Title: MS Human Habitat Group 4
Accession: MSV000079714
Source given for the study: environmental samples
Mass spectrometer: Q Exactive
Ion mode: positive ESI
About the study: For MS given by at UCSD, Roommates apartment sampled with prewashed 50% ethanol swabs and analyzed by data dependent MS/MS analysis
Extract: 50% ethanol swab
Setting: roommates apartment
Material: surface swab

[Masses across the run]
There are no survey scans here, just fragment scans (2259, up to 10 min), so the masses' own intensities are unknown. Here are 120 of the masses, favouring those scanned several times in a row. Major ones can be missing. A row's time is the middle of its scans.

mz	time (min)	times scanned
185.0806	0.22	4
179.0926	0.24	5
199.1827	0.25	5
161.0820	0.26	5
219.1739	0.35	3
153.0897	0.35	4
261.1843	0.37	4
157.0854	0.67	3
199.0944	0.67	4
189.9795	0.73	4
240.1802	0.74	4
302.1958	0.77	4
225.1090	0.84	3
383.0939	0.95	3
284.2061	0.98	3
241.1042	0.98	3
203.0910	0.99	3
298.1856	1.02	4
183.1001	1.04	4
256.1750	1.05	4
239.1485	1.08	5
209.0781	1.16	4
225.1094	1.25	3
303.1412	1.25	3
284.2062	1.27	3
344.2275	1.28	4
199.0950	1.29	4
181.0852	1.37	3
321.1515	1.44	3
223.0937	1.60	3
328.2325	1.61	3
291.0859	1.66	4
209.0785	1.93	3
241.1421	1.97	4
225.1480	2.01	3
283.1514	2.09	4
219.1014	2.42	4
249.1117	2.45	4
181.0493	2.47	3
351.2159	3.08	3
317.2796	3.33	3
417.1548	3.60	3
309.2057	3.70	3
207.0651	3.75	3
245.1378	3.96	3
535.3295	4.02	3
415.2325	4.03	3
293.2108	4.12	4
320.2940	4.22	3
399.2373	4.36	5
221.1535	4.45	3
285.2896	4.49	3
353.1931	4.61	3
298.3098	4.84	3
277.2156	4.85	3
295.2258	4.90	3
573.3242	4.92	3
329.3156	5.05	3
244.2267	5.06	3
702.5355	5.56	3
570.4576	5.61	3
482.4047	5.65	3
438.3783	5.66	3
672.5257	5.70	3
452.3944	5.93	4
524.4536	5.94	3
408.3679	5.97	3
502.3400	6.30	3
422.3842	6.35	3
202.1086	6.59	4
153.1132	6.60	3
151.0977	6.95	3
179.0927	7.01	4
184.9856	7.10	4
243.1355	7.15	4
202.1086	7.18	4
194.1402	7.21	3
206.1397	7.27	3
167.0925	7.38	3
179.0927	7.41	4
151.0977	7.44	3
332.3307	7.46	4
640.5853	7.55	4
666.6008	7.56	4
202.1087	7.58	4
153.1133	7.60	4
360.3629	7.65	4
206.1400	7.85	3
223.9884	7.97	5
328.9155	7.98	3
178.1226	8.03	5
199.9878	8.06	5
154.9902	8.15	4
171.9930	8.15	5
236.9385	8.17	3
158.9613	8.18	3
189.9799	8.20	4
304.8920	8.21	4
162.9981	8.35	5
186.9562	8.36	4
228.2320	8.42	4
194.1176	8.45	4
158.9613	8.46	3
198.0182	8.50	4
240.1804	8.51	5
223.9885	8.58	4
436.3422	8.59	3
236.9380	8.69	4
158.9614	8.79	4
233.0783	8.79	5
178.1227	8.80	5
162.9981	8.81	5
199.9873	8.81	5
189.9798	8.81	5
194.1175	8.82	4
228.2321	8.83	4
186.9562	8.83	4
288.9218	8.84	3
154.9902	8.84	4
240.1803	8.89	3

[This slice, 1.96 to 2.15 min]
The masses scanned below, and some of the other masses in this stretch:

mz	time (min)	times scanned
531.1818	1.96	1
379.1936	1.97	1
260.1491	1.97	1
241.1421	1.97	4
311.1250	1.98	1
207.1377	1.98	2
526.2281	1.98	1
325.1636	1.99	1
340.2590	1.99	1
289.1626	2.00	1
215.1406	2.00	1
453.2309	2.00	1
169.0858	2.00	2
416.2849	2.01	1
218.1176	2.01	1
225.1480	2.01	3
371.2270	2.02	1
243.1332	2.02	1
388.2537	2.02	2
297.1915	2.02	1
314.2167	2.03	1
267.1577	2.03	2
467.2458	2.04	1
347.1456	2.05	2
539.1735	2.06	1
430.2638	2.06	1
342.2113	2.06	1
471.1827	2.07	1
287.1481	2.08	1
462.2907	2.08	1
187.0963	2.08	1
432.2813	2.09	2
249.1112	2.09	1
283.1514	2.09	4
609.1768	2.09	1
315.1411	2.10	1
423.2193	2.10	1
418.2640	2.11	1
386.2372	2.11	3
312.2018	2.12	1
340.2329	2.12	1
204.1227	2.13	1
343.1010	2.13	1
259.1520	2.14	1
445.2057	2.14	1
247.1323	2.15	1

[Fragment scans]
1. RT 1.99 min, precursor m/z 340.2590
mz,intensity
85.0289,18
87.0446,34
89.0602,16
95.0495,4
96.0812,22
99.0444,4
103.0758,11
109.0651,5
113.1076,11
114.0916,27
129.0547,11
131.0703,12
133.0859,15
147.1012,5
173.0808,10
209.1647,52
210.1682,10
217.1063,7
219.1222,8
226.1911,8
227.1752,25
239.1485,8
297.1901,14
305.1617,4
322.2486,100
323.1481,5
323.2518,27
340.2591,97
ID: Ion C18H34N3O3+, likely [M+H]+ of C18H33N3O3; structure open.
Peak formulas, by exact mass:
- m/z 85.0289 C4H5O2+
- m/z 87.0446 C4H7O2+
- m/z 95.0495 C6H7O+
- m/z 96.0812 C6H10N+
- m/z 99.0444 C5H7O2+
- m/z 103.0758 C5H11O2+
- m/z 109.0651 C7H9O+
- m/z 113.1076 C6H13N2+
- m/z 114.0916 C6H12NO+
- m/z 129.0547 C6H9O3+
- m/z 131.0703 C6H11O3+
- m/z 147.1012 C7H15O3+
- m/z 209.1647 C12H21N2O+
- m/z 226.1911 C12H24N3O+
- m/z 227.1752 C12H23N2O2+
- m/z 322.2486 C18H32N3O2+ (H2O lost)
- m/z 340.2591 C18H34N3O3+ precursor
Candidates, with the chance of each:
- 0.47 O=C1CCCCCNC(=O)CCCCCNC(=O)CCCCCN1 as [M+H]+
- 0.09 6-[6-(6-aminohexanoylamino)hexanoylamino]hexanoic acid, NCCCCCC(=O)NCCCCCC(=O)NCCCCCC(=O)O as [M+H-H2O]+
- 0.44 something else

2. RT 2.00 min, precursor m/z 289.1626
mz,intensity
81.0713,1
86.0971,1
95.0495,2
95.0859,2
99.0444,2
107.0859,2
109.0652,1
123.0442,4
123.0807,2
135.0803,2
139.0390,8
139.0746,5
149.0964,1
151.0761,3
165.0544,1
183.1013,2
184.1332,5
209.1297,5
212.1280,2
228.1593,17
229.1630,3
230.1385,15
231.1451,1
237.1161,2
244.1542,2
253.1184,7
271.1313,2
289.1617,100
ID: Tentative composition C12H26NaO6+. Another ion of the same compound would help confirm this.

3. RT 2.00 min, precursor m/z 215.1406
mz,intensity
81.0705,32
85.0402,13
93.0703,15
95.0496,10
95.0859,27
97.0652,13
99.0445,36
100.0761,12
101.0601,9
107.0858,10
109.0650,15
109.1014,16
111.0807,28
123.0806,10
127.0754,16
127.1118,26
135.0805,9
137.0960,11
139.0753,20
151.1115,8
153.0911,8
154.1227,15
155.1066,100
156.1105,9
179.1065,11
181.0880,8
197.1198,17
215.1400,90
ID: Tentative composition C10H19N2O3+.
Peak formulas, by exact mass:
- m/z 81.0705 C6H9+
- m/z 85.0402 C3H5N2O+
- m/z 93.0703 C7H9+
- m/z 95.0496 C6H7O+
- m/z 95.0859 C7H11+
- m/z 97.0652 C6H9O+
- m/z 99.0445 C5H7O2+
- m/z 100.0761 C5H10NO+
- m/z 101.0601 C5H9O2+
- m/z 107.0858 C8H11+
- m/z 109.0650 C7H9O+
- m/z 109.1014 C8H13+
- m/z 111.0807 C7H11O+
- m/z 123.0806 C8H11O+ (C2H8N2O2 lost)
- m/z 127.0754 C7H11O2+ (C3H8N2O lost)
- m/z 127.1118 C8H15O+ (C2H4N2O2 lost)
- m/z 135.0805 C9H11O+
- m/z 137.0960 C9H13O+ (CH6N2O2 lost)
- m/z 139.0753 C8H11O2+ (C2H8N2O lost)
- m/z 153.0911 C9H13O2+ (CH6N2O lost)
- m/z 154.1227 C9H16NO+ (CH3NO2 lost)
- m/z 155.1066 C9H15O2+ (CH4N2O lost)
- m/z 215.1400 C10H19N2O3+ precursor

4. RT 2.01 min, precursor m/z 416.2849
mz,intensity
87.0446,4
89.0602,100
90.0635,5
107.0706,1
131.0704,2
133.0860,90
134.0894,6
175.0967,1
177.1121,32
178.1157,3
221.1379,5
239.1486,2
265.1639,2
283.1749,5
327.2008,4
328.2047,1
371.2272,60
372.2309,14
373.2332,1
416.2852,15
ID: Ion C18H42NO9+, likely [M+NH4]+ of C18H38O9; structure open. Class: Organooxygen compounds.
Peak formulas, by exact mass:
- m/z 89.0602 C4H9O2+
- m/z 133.0860 C6H13O3+
- m/z 177.1121 C8H17O4+
- m/z 221.1379 C10H21O5+
- m/z 283.1749 C12H27O7+
- m/z 327.2008 C14H31O8+ (C4H11NO lost)
- m/z 371.2272 C16H35O9+ (C2H7N lost)
- m/z 416.2852 C18H42NO9+ precursor
Candidates for C18H38O9 [M+NH4]+, with the chance of each:
- 0.41 3,6,9,12,15,18,21,24-octaoxahexacosan-1-ol, CCOCCOCCOCCOCCOCCOCCOCCOCCO
- 0.59 something else

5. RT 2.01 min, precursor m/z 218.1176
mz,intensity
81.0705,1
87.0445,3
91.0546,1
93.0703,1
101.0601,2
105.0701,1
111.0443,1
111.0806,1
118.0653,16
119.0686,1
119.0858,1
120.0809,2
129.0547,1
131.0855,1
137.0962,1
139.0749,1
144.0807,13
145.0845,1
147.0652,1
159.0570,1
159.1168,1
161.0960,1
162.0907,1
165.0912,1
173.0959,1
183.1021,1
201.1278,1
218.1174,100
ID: Ion C13H16NO2+, likely [M+H]+ of C13H15NO2; structure open.
Peak formulas, by exact mass:
- m/z 81.0705 C6H9+
- m/z 87.0445 C4H7O2+
- m/z 91.0546 C7H7+
- m/z 101.0601 C5H9O2+
- m/z 105.0701 C8H9+
- m/z 111.0443 C6H7O2+
- m/z 111.0806 C7H11O+
- m/z 118.0653 C8H8N+
- m/z 119.0858 C9H11+ (C4H5NO2 lost)
- m/z 120.0809 C8H10N+ (C5H6O2 lost)
- m/z 137.0962 C9H13O+ (C4H3NO lost)
- m/z 144.0807 C10H10N+ (C3H6O2 lost)
- m/z 159.1168 C12H15+ (CHNO2 lost)
- m/z 161.0960 C11H13O+ (C2H3NO lost)
- m/z 162.0907 C10H12NO+ (C3H4O lost)
- m/z 165.0912 C10H13O2+ (C3H3N lost)
- m/z 173.0959 C12H13O+ (CH3NO lost)
- m/z 218.1174 C13H16NO2+ precursor

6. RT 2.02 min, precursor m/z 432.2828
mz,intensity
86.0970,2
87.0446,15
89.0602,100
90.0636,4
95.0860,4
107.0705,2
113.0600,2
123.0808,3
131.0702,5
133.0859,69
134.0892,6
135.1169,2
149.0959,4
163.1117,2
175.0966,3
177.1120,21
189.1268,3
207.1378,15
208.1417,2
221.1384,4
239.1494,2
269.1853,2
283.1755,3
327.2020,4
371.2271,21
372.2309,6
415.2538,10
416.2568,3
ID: Small ions: 133.0859 C6H13O3+, 89.0602 C4H9O2+, 87.0446 C4H7O2+.

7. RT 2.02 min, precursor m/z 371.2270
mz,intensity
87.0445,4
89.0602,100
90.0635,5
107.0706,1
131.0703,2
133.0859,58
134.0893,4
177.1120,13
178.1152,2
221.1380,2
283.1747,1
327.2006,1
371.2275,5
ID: Ion formula C16H35O9+; adduct and structure open. Class: Organooxygen compounds.
Peak formulas, by exact mass:
- m/z 87.0445 C4H7O2+
- m/z 89.0602 C4H9O2+
- m/z 133.0859 C6H13O3+
- m/z 177.1120 C8H17O4+
- m/z 371.2275 C16H35O9+ precursor

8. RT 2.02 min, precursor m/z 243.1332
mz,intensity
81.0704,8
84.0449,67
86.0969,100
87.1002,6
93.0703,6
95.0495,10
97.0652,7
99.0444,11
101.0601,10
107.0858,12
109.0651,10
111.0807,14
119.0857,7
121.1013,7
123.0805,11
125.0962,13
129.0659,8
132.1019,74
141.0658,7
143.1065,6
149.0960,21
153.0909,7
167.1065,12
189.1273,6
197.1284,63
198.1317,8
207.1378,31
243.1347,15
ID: Ion C11H19N2O4+, likely [M+H]+ of C11H18N2O4; structure open. Class: Carboxylic acids and derivatives.
Peak formulas, by exact mass:
- m/z 81.0704 C6H9+
- m/z 84.0449 C4H6NO+
- m/z 86.0969 C5H12N+
- m/z 93.0703 C7H9+
- m/z 95.0495 C6H7O+
- m/z 97.0652 C6H9O+
- m/z 99.0444 C5H7O2+
- m/z 101.0601 C5H9O2+
- m/z 107.0858 C8H11+
- m/z 109.0651 C7H9O+
- m/z 111.0807 C7H11O+
- m/z 119.0857 C9H11+
- m/z 121.1013 C9H13+
- m/z 123.0805 C8H11O+
- m/z 125.0962 C8H13O+
- m/z 129.0659 C5H9N2O2+
- m/z 132.1019 C6H14NO2+
- m/z 141.0658 C6H9N2O2+
- m/z 143.1065 C8H15O2+
- m/z 149.0960 C10H13O+ (CH6N2O3 lost)
- m/z 153.0909 C9H13O2+ (C2H6N2O2 lost)
- m/z 167.1065 C10H15O2+ (CH4N2O2 lost)
- m/z 197.1284 C10H17N2O2+ (CH2O2 lost)
- m/z 243.1347 C11H19N2O4+ precursor
Candidates for C11H18N2O4 [M+H]+, with the chance of each:
- 0.13 Pyroglutamylleucine, CC(C)CC(NC(=O)C1CCC(=O)N1)C(=O)O
- 0.03 CC(C)CC1NC(=O)C(CCC(=O)O)NC1=O
- 0.84 something else

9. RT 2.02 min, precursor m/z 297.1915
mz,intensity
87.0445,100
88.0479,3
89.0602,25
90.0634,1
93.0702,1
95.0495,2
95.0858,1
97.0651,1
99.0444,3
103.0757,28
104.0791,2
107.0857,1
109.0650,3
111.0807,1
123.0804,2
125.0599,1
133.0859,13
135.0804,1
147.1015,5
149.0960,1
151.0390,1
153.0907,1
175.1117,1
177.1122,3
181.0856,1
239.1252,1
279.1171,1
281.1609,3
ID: Tentatively hexaethylene glycol monomethyl ether, COCCOCCOCCOCCOCCOCCO (C13H28O7, [M+H]+).
Peak formulas, by exact mass:
- m/z 87.0445 C4H7O2+
- m/z 89.0602 C4H9O2+
- m/z 103.0757 C5H11O2+
- m/z 133.0859 C6H13O3+
- m/z 147.1015 C7H15O3+
Candidates for C13H28O7 [M+H]+, with the chance of each:
- 0.59 hexaethylene glycol monomethyl ether, COCCOCCOCCOCCOCCOCCO
- 0.41 something else

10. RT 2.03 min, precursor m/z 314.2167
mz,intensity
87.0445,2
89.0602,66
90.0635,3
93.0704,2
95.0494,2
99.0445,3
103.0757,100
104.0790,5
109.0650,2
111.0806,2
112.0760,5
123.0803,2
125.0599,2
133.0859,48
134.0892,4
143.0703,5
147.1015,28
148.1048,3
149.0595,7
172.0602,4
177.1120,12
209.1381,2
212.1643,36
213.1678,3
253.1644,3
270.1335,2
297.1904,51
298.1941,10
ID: Ion formula C13H32NO7+; adduct and structure open. Class: Organooxygen compounds.
Peak formulas, by exact mass:
- m/z 89.0602 C4H9O2+
- m/z 103.0757 C5H11O2+
- m/z 133.0859 C6H13O3+
- m/z 143.0703 C7H11O3+
- m/z 147.1015 C7H15O3+
- m/z 149.0595 C9H9O2+
- m/z 212.1643 C12H22NO2+
- m/z 297.1904 C13H29O7+ (NH3 lost)

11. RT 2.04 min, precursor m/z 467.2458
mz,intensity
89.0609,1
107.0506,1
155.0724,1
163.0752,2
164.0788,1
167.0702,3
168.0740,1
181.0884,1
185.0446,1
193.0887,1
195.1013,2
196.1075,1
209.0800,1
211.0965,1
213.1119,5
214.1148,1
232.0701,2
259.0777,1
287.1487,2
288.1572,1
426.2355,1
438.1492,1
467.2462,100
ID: Ion C19H40NaO11+, likely [M+Na]+ of C19H40O11; structure open. Class: Glycerolipids. Another ion of the same compound would help confirm this.
Peak formulas, by exact mass:
- m/z 163.0752 C10H11O2+
- m/z 167.0702 C9H11O3+
- m/z 185.0446 C8H9O5+
- m/z 195.1013 C11H15O3+
- m/z 211.0965 C11H15O4+
- m/z 213.1119 C11H17O4+
- m/z 467.2462 C19H40NaO11+ precursor

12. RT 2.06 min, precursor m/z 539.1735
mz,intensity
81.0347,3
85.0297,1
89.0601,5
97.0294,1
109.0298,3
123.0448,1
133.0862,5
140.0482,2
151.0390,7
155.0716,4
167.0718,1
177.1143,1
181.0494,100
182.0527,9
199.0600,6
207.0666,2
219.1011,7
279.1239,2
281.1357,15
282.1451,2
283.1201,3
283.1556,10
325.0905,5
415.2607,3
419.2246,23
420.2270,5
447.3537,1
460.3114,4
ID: Small ions: 133.0862 C6H13O3+, 89.0601 C4H9O2+.

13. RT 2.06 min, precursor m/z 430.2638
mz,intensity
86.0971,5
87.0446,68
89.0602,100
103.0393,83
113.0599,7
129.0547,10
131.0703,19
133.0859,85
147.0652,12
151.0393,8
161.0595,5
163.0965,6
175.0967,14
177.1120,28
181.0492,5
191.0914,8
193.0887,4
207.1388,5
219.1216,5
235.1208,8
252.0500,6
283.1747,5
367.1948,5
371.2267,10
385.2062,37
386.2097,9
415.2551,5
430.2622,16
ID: Ion C18H40NO10+, likely [M+NH4]+ of C18H36O10; structure open.
Peak formulas, by exact mass:
- m/z 87.0446 C4H7O2+
- m/z 89.0602 C4H9O2+
- m/z 103.0393 C4H7O3+
- m/z 113.0599 C6H9O2+
- m/z 129.0547 C6H9O3+
- m/z 131.0703 C6H11O3+
- m/z 133.0859 C6H13O3+
- m/z 147.0652 C6H11O4+
- m/z 151.0393 C8H7O3+
- m/z 161.0595 C10H9O2+
- m/z 163.0965 C7H15O4+
- m/z 175.0967 C8H15O4+
- m/z 177.1120 C8H17O4+
- m/z 181.0492 C9H9O4+
- m/z 191.0914 C8H15O5+
- m/z 207.1388 C13H19O2+
- m/z 283.1747 C12H27O7+
- m/z 371.2267 C16H35O9+ (C2H5NO lost)
- m/z 385.2062 C16H33O10+ (C2H7N lost)
- m/z 430.2622 C18H40NO10+ precursor
Candidates for C18H36O10 [M+NH4]+, with the chance of each:
- 0.35 CCOC(=O)COCCOCCOCCOCCOCCOCCOCCO
- 0.13 COC(=O)CCOCCOCCOCCOCCOCCOCCOCCO
- 0.52 something else

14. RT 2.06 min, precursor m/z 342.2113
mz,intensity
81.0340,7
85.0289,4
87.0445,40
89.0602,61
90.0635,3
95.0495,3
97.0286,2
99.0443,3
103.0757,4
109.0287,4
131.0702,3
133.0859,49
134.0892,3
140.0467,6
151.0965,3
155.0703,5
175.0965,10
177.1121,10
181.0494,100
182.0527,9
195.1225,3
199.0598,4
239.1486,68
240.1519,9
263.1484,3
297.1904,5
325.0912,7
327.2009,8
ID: Ion C14H32NO8+, likely [M+NH4]+ of C14H28O8; structure open.
Peak formulas, by exact mass:
- m/z 81.0340 C5H5O+
- m/z 87.0445 C4H7O2+
- m/z 89.0602 C4H9O2+
- m/z 103.0757 C5H11O2+
- m/z 133.0859 C6H13O3+
- m/z 155.0703 C8H11O3+
- m/z 175.0965 C8H15O4+
- m/z 177.1121 C8H17O4+
- m/z 181.0494 C9H9O4+
- m/z 239.1486 C10H23O6+
- m/z 297.1904 C13H29O7+ (CH3NO lost)
Candidates for C14H28O8 [M+NH4]+, with the chance of each:
- 0.15 formylmethyl hexaethylene glycol, O=CCOCCOCCOCCOCCOCCOCCO
- 0.85 something else

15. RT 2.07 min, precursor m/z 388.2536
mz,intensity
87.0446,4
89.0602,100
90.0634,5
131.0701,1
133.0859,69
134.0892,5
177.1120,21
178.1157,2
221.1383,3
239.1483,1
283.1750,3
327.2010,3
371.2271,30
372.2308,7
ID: C16H34O9, seen as [M+NH4]+; assigned to Octaethylene glycol, OCCOCCOCCOCCOCCOCCOCCOCCO. Class: Organooxygen compounds.
Peak formulas, by exact mass:
- m/z 87.0446 C4H7O2+
- m/z 89.0602 C4H9O2+
- m/z 133.0859 C6H13O3+
- m/z 177.1120 C8H17O4+
- m/z 371.2271 C16H35O9+ (NH3 lost)
Candidates for C16H34O9 [M+NH4]+, with the chance of each:
- 0.91 Octaethylene glycol, OCCOCCOCCOCCOCCOCCOCCOCCO
- 0.09 something else

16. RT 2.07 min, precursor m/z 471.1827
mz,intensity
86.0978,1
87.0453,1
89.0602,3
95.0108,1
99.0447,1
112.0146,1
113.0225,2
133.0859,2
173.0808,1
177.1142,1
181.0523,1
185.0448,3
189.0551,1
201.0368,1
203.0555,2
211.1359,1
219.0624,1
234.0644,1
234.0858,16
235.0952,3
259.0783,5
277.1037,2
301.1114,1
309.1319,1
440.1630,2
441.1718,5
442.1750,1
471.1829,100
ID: Ion C20H32NaO11+, likely [M+Na]+ of C20H32O11; structure open. Class: Benzene and substituted derivatives.
Peak formulas, by exact mass:
- m/z 89.0602 C4H9O2+
- m/z 95.0108 C3H4NaO2+
- m/z 99.0447 C5H7O2+
- m/z 133.0859 C6H13O3+
- m/z 173.0808 C8H13O4+
- m/z 185.0448 C8H9O5+
- m/z 189.0551 C11H9O3+
- m/z 201.0368 C6H10NaO6+
- m/z 203.0555 C8H11O6+
- m/z 219.0624 C10H12NaO4+
- m/z 234.0858 C11H15NaO4+•
- m/z 235.0952 C11H16NaO4+
- m/z 259.0783 C9H16NaO7+
- m/z 309.1319 C14H22NaO6+
- m/z 471.1829 C20H32NaO11+ precursor
Candidates for C20H32O11 [M+Na]+, with the chance of each:
- 0.19 COc1cc(CCCO)cc(OC)c1OC(CO)COC1OC(CO)C(O)C(O)C1O (in silico)
- 0.13 COc1cc(OC(CO)COC2OC(CO)C(O)C(O)C2O)c(OC)cc1CCCO
- 0.68 something else

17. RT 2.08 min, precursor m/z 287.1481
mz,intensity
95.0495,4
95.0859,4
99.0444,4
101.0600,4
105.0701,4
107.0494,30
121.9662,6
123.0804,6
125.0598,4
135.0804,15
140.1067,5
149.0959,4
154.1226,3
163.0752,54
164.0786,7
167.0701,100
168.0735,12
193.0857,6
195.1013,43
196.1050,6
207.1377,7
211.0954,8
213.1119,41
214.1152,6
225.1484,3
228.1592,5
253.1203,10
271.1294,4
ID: Ion C14H23O6+, likely [M+H]+ of C14H22O6; structure open.
Peak formulas, by exact mass:
- m/z 99.0444 C5H7O2+
- m/z 101.0600 C5H9O2+
- m/z 107.0494 C7H7O+
- m/z 123.0804 C8H11O+
- m/z 125.0598 C7H9O2+
- m/z 135.0804 C9H11O+
- m/z 167.0701 C9H11O3+
- m/z 193.0857 C11H13O3+
- m/z 195.1013 C11H15O3+ (C3H8O3 lost)
- m/z 207.1377 C13H19O2+ (CH4O4 lost)
- m/z 213.1119 C11H17O4+ (C3H6O2 lost)
Candidates for C14H22O6 [M+H]+, with the chance of each:
- 0.14 COc1cc(CCCO)cc(OC)c1OC(CO)CO
- 0.86 something else

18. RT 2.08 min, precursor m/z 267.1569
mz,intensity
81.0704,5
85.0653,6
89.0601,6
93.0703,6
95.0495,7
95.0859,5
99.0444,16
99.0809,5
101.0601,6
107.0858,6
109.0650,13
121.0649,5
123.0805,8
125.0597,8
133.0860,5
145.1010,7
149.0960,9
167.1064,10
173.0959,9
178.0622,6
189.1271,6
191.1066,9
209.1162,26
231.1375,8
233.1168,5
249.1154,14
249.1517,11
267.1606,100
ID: Losses from the precursor: 2 H2O to 231.1375. Small ions: 145.1010 C11H13+, 133.0860 C6H13O3+, 101.0601 C5H9O2+, 99.0809 C6H11O+, 99.0444 C5H7O2+, 95.0859 C7H11+, 89.0601 C4H9O2+, 85.0653 C5H9O+, 81.0704 C6H9+.

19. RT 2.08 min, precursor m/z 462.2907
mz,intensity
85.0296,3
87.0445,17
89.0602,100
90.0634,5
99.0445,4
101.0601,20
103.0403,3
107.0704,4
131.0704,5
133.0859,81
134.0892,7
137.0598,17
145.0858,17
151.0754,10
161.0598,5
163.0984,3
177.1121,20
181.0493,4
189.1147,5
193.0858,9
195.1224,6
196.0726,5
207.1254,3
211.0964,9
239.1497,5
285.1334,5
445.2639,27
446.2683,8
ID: Elutes with scan 11, and the two masses fit one molecule, C19H40O11, as [M+Na]+ there and [M+NH4]+ here. The ion is then C19H44NO11+.
Peak formulas, by exact mass:
- m/z 87.0445 C4H7O2+
- m/z 89.0602 C4H9O2+
- m/z 99.0445 C5H7O2+
- m/z 101.0601 C5H9O2+
- m/z 131.0704 C6H11O3+
- m/z 133.0859 C6H13O3+
- m/z 137.0598 C8H9O2+
- m/z 145.0858 C7H13O3+
- m/z 151.0754 C9H11O2+
- m/z 161.0598 C10H9O2+
- m/z 177.1121 C8H17O4+
- m/z 181.0493 C9H9O4+
- m/z 193.0858 C11H13O3+
- m/z 195.1224 C8H19O5+
- m/z 211.0964 C11H15O4+
- m/z 239.1497 C10H23O6+
- m/z 445.2639 C19H41O11+ (NH3 lost)

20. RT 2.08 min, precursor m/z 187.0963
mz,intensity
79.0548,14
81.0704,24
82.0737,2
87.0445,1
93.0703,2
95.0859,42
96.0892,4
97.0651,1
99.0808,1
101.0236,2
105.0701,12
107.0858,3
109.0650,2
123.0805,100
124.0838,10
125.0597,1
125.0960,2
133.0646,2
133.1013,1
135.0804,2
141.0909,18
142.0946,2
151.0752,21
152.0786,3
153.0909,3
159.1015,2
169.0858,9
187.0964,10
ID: Ion formula C9H15O4+; adduct and structure open.
Peak formulas, by exact mass:
- m/z 79.0548 C6H7+
- m/z 81.0704 C6H9+
- m/z 95.0859 C7H11+ (C2H4O4 lost)
- m/z 105.0701 C8H9+
- m/z 123.0805 C8H11O+ (CH2O2 + H2O lost)
- m/z 141.0909 C8H13O2+ (CH2O2 lost)
- m/z 151.0752 C9H11O2+ (2 H2O lost)
- m/z 169.0858 C9H13O3+ (H2O lost)
- m/z 187.0964 C9H15O4+ precursor

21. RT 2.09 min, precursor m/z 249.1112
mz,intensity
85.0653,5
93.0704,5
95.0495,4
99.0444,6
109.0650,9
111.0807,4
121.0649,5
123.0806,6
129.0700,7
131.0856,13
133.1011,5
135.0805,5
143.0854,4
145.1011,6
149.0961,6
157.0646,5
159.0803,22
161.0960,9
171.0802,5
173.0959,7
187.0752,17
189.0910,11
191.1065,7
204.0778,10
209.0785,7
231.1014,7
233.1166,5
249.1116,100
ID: Ion formula C14H17O4+; adduct and structure open.
Peak formulas, by exact mass:
- m/z 85.0653 C5H9O+
- m/z 93.0704 C7H9+
- m/z 95.0495 C6H7O+
- m/z 99.0444 C5H7O2+
- m/z 109.0650 C7H9O+
- m/z 111.0807 C7H11O+
- m/z 121.0649 C8H9O+
- m/z 123.0806 C8H11O+
- m/z 129.0700 C10H9+
- m/z 131.0856 C10H11+
- m/z 133.1011 C10H13+
- m/z 135.0805 C9H11O+
- m/z 143.0854 C11H11+
- m/z 145.1011 C11H13+
- m/z 149.0961 C10H13O+
- m/z 157.0646 C11H9O+ (C3H8O3 lost)
- m/z 159.0803 C11H11O+ (C3H6O3 lost)
- m/z 161.0960 C11H13O+ (C3H4O3 lost)
- m/z 171.0802 C12H11O+ (C2H6O3 lost)
- m/z 173.0959 C12H13O+ (C2H4O3 lost)
- m/z 187.0752 C12H11O2+ (C2H6O2 lost)
- m/z 189.0910 C12H13O2+ (C2H4O2 lost)
- m/z 191.1065 C12H15O2+ (C2H2O2 lost)
- m/z 204.0778 C12H12O3+•
- m/z 231.1014 C14H15O3+ (H2O lost)
- m/z 249.1116 C14H17O4+ precursor

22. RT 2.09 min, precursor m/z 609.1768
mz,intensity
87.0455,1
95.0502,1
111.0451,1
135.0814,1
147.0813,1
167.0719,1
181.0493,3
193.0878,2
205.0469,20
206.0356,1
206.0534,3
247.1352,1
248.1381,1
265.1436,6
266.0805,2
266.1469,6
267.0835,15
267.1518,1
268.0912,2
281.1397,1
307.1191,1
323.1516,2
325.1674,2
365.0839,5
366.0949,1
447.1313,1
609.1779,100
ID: Ion C26H34NaO15+, likely [M+Na]+ of C26H34O15; structure open. Class: Tannins.
Peak formulas, by exact mass:
- m/z 111.0451 C6H7O2+
- m/z 181.0493 C9H9O4+
- m/z 205.0469 C9H10NaO4+
- m/z 265.1436 C15H21O4+
- m/z 267.0835 C11H16NaO6+
- m/z 307.1191 C16H19O6+
- m/z 365.0839 C15H18NaO9+
- m/z 609.1779 C26H34NaO15+ precursor
Candidates for C26H34O15 [M+Na]+, with the chance of each:
- 0.31 COc1cc(C(=O)OCC2OC(OC(CO)C(O)c3cc(OC)c(O)c(OC)c3)C(O)C(O)C2O)cc(OC)c1O
- 0.11 COc1cc(C(=O)OCC2OC(Oc3c(OC)cc(C(O)C(O)CO)cc3OC)C(O)C(O)C2O)cc(OC)c1O (in silico)
- 0.58 something else

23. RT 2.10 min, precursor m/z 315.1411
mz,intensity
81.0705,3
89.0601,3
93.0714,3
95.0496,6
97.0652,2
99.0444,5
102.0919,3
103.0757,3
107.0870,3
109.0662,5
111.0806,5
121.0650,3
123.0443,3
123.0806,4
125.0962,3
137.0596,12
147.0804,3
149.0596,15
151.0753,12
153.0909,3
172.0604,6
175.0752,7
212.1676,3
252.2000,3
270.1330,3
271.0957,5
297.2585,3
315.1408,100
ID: Small ions: 125.0962 C8H13O+, 123.0806 C8H11O+, 123.0443 C7H7O2+, 121.0650 C8H9O+, 111.0806 C7H11O+, 103.0757 C5H11O2+, 102.0919 C5H12NO+, 99.0444 C5H7O2+, 97.0652 C6H9O+, 95.0496 C6H7O+, 89.0601 C4H9O2+, 81.0705 C6H9+.

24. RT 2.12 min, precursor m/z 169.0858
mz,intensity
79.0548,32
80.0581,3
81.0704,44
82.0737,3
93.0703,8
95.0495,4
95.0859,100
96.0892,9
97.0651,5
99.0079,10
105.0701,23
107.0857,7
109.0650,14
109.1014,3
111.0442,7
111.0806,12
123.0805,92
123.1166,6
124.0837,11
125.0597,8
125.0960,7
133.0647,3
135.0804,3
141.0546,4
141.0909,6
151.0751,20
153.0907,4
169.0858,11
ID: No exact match. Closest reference: Terrein, CCCC1CC(=O)C(=O)C1=O ([M+H]+ 155.0703), shifted by +14.0157 (+CH2). 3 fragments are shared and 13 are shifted. Formula C9H12O3, [M+H]+. Likely change: one more CH2 (methylated form or homolog). Treat the relationship as a lead only.
Peak formulas, by exact mass:
- m/z 79.0548 C6H7+ (C3H6O3 lost)
- m/z 81.0704 C6H9+ (C3H4O3 lost)
- m/z 93.0703 C7H9+ (C2H4O3 lost)
- m/z 95.0495 C6H7O+ (C3H6O2 lost)
- m/z 95.0859 C7H11+ (C2H2O3 lost)
- m/z 97.0651 C6H9O+ (C3H4O2 lost)
- m/z 99.0079 C4H3O3+ (C5H10 lost)
- m/z 105.0701 C8H9+ (CH2O2 + H2O lost)
- m/z 107.0857 C8H11+ (CH2O3 lost)
- m/z 109.0650 C7H9O+ (C2H4O2 lost)
- m/z 111.0442 C6H7O2+ (C3H6O lost)
- m/z 111.0806 C7H11O+ (C2H2O2 lost)
- m/z 123.0805 C8H11O+ (CH2O2 lost)
- m/z 125.0597 C7H9O2+ (C2H4O lost)
- m/z 133.0647 C9H9O+ (2 H2O lost)
- m/z 141.0909 C8H13O2+ (CO lost)
- m/z 151.0751 C9H11O2+ (H2O lost)
- m/z 169.0858 C9H13O3+ precursor

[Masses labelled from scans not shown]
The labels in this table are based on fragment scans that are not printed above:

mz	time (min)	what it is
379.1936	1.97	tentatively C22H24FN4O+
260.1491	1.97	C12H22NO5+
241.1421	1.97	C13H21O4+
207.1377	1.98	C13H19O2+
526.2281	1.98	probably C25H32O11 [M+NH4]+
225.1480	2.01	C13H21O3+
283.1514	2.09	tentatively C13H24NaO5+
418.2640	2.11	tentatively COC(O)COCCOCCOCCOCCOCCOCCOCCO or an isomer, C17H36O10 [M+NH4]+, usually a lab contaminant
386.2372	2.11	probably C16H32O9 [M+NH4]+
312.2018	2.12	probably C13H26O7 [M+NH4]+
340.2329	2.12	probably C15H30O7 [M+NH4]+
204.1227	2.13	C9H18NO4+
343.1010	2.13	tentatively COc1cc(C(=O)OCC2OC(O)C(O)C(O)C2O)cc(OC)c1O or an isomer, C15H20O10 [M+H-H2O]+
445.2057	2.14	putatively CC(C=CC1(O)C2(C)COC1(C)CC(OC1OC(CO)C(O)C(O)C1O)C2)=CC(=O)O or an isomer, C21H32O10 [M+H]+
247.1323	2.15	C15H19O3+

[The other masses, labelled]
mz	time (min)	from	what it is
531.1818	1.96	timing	probably [M+Na]+ of the molecule that gives 526.2281 (C25H32O11)
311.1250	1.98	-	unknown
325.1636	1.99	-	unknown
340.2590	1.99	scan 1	probably C18H33N3O3 [M+H]+
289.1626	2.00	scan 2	tentatively C12H26NaO6+
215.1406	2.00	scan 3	tentatively C10H19N2O3+
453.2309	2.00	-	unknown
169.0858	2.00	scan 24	probably C9H12O3 [M+H]+
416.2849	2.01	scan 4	probably C18H38O9 [M+NH4]+, in a PEG-type series, so probably a contaminant
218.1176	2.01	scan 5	probably C13H15NO2 [M+H]+
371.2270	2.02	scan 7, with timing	probably [M+H]+ of the molecule that gives 388.2537 (Octaethylene glycol), usually a lab contaminant
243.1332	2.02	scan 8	probably C11H18N2O4 [M+H]+
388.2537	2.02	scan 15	Octaethylene glycol, C16H34O9 [M+NH4]+, usually a lab contaminant
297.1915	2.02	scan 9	tentatively hexaethylene glycol monomethyl ether, C13H28O7 [M+H]+, usually a lab contaminant
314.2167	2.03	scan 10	C13H32NO7+, in a PEG-type series, so probably a contaminant
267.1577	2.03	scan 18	unknown
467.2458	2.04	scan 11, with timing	probably [M+Na]+ of the molecule that gives 462.2907 (C19H40O11), in a PEG-type series, so probably a contaminant
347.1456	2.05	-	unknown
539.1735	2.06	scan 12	unknown
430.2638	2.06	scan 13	probably C18H36O10 [M+NH4]+
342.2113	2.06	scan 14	probably C14H28O8 [M+NH4]+
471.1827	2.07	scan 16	probably C20H32O11 [M+Na]+
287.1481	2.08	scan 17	probably C14H22O6 [M+H]+
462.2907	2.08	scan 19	probably C19H40O11 [M+NH4]+, in a PEG-type series, so probably a contaminant
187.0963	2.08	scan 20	C9H15O4+
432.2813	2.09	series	probably an ethoxylated polymer, in a series with steps of C2H4O
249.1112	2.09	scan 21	C14H17O4+
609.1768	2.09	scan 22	probably C26H34O15 [M+Na]+
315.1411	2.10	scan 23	unknown
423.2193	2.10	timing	probably [M+Na]+ of the molecule that gives 418.2640 (tentatively COC(O)COCCOCCOCCOCCOCCOCCOCCO or an isomer), usually a lab contaminant
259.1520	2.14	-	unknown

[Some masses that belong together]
- At 1.98 min, 2 masses probably come from one molecule, C25H32O11: 526.2281 [M+NH4]+ and 531.1818 [M+Na]+.
- At 2.02 min, 2 masses probably come from one molecule, Octaethylene glycol (C16H34O9), usually a lab contaminant: 388.2537 [M+NH4]+ and 371.2270 [M+H]+.
- At 2.08 min, 2 masses probably come from one molecule, C19H40O11, in a PEG-type series, so probably a contaminant: 462.2907 [M+NH4]+ and 467.2458 [M+Na]+.
- At 2.11 min, 2 masses probably come from one molecule, tentatively COC(O)COCCOCCOCCOCCOCCOCCOCCO or an isomer (C17H36O10), usually a lab contaminant: 418.2640 [M+NH4]+ and 423.2193 [M+Na]+.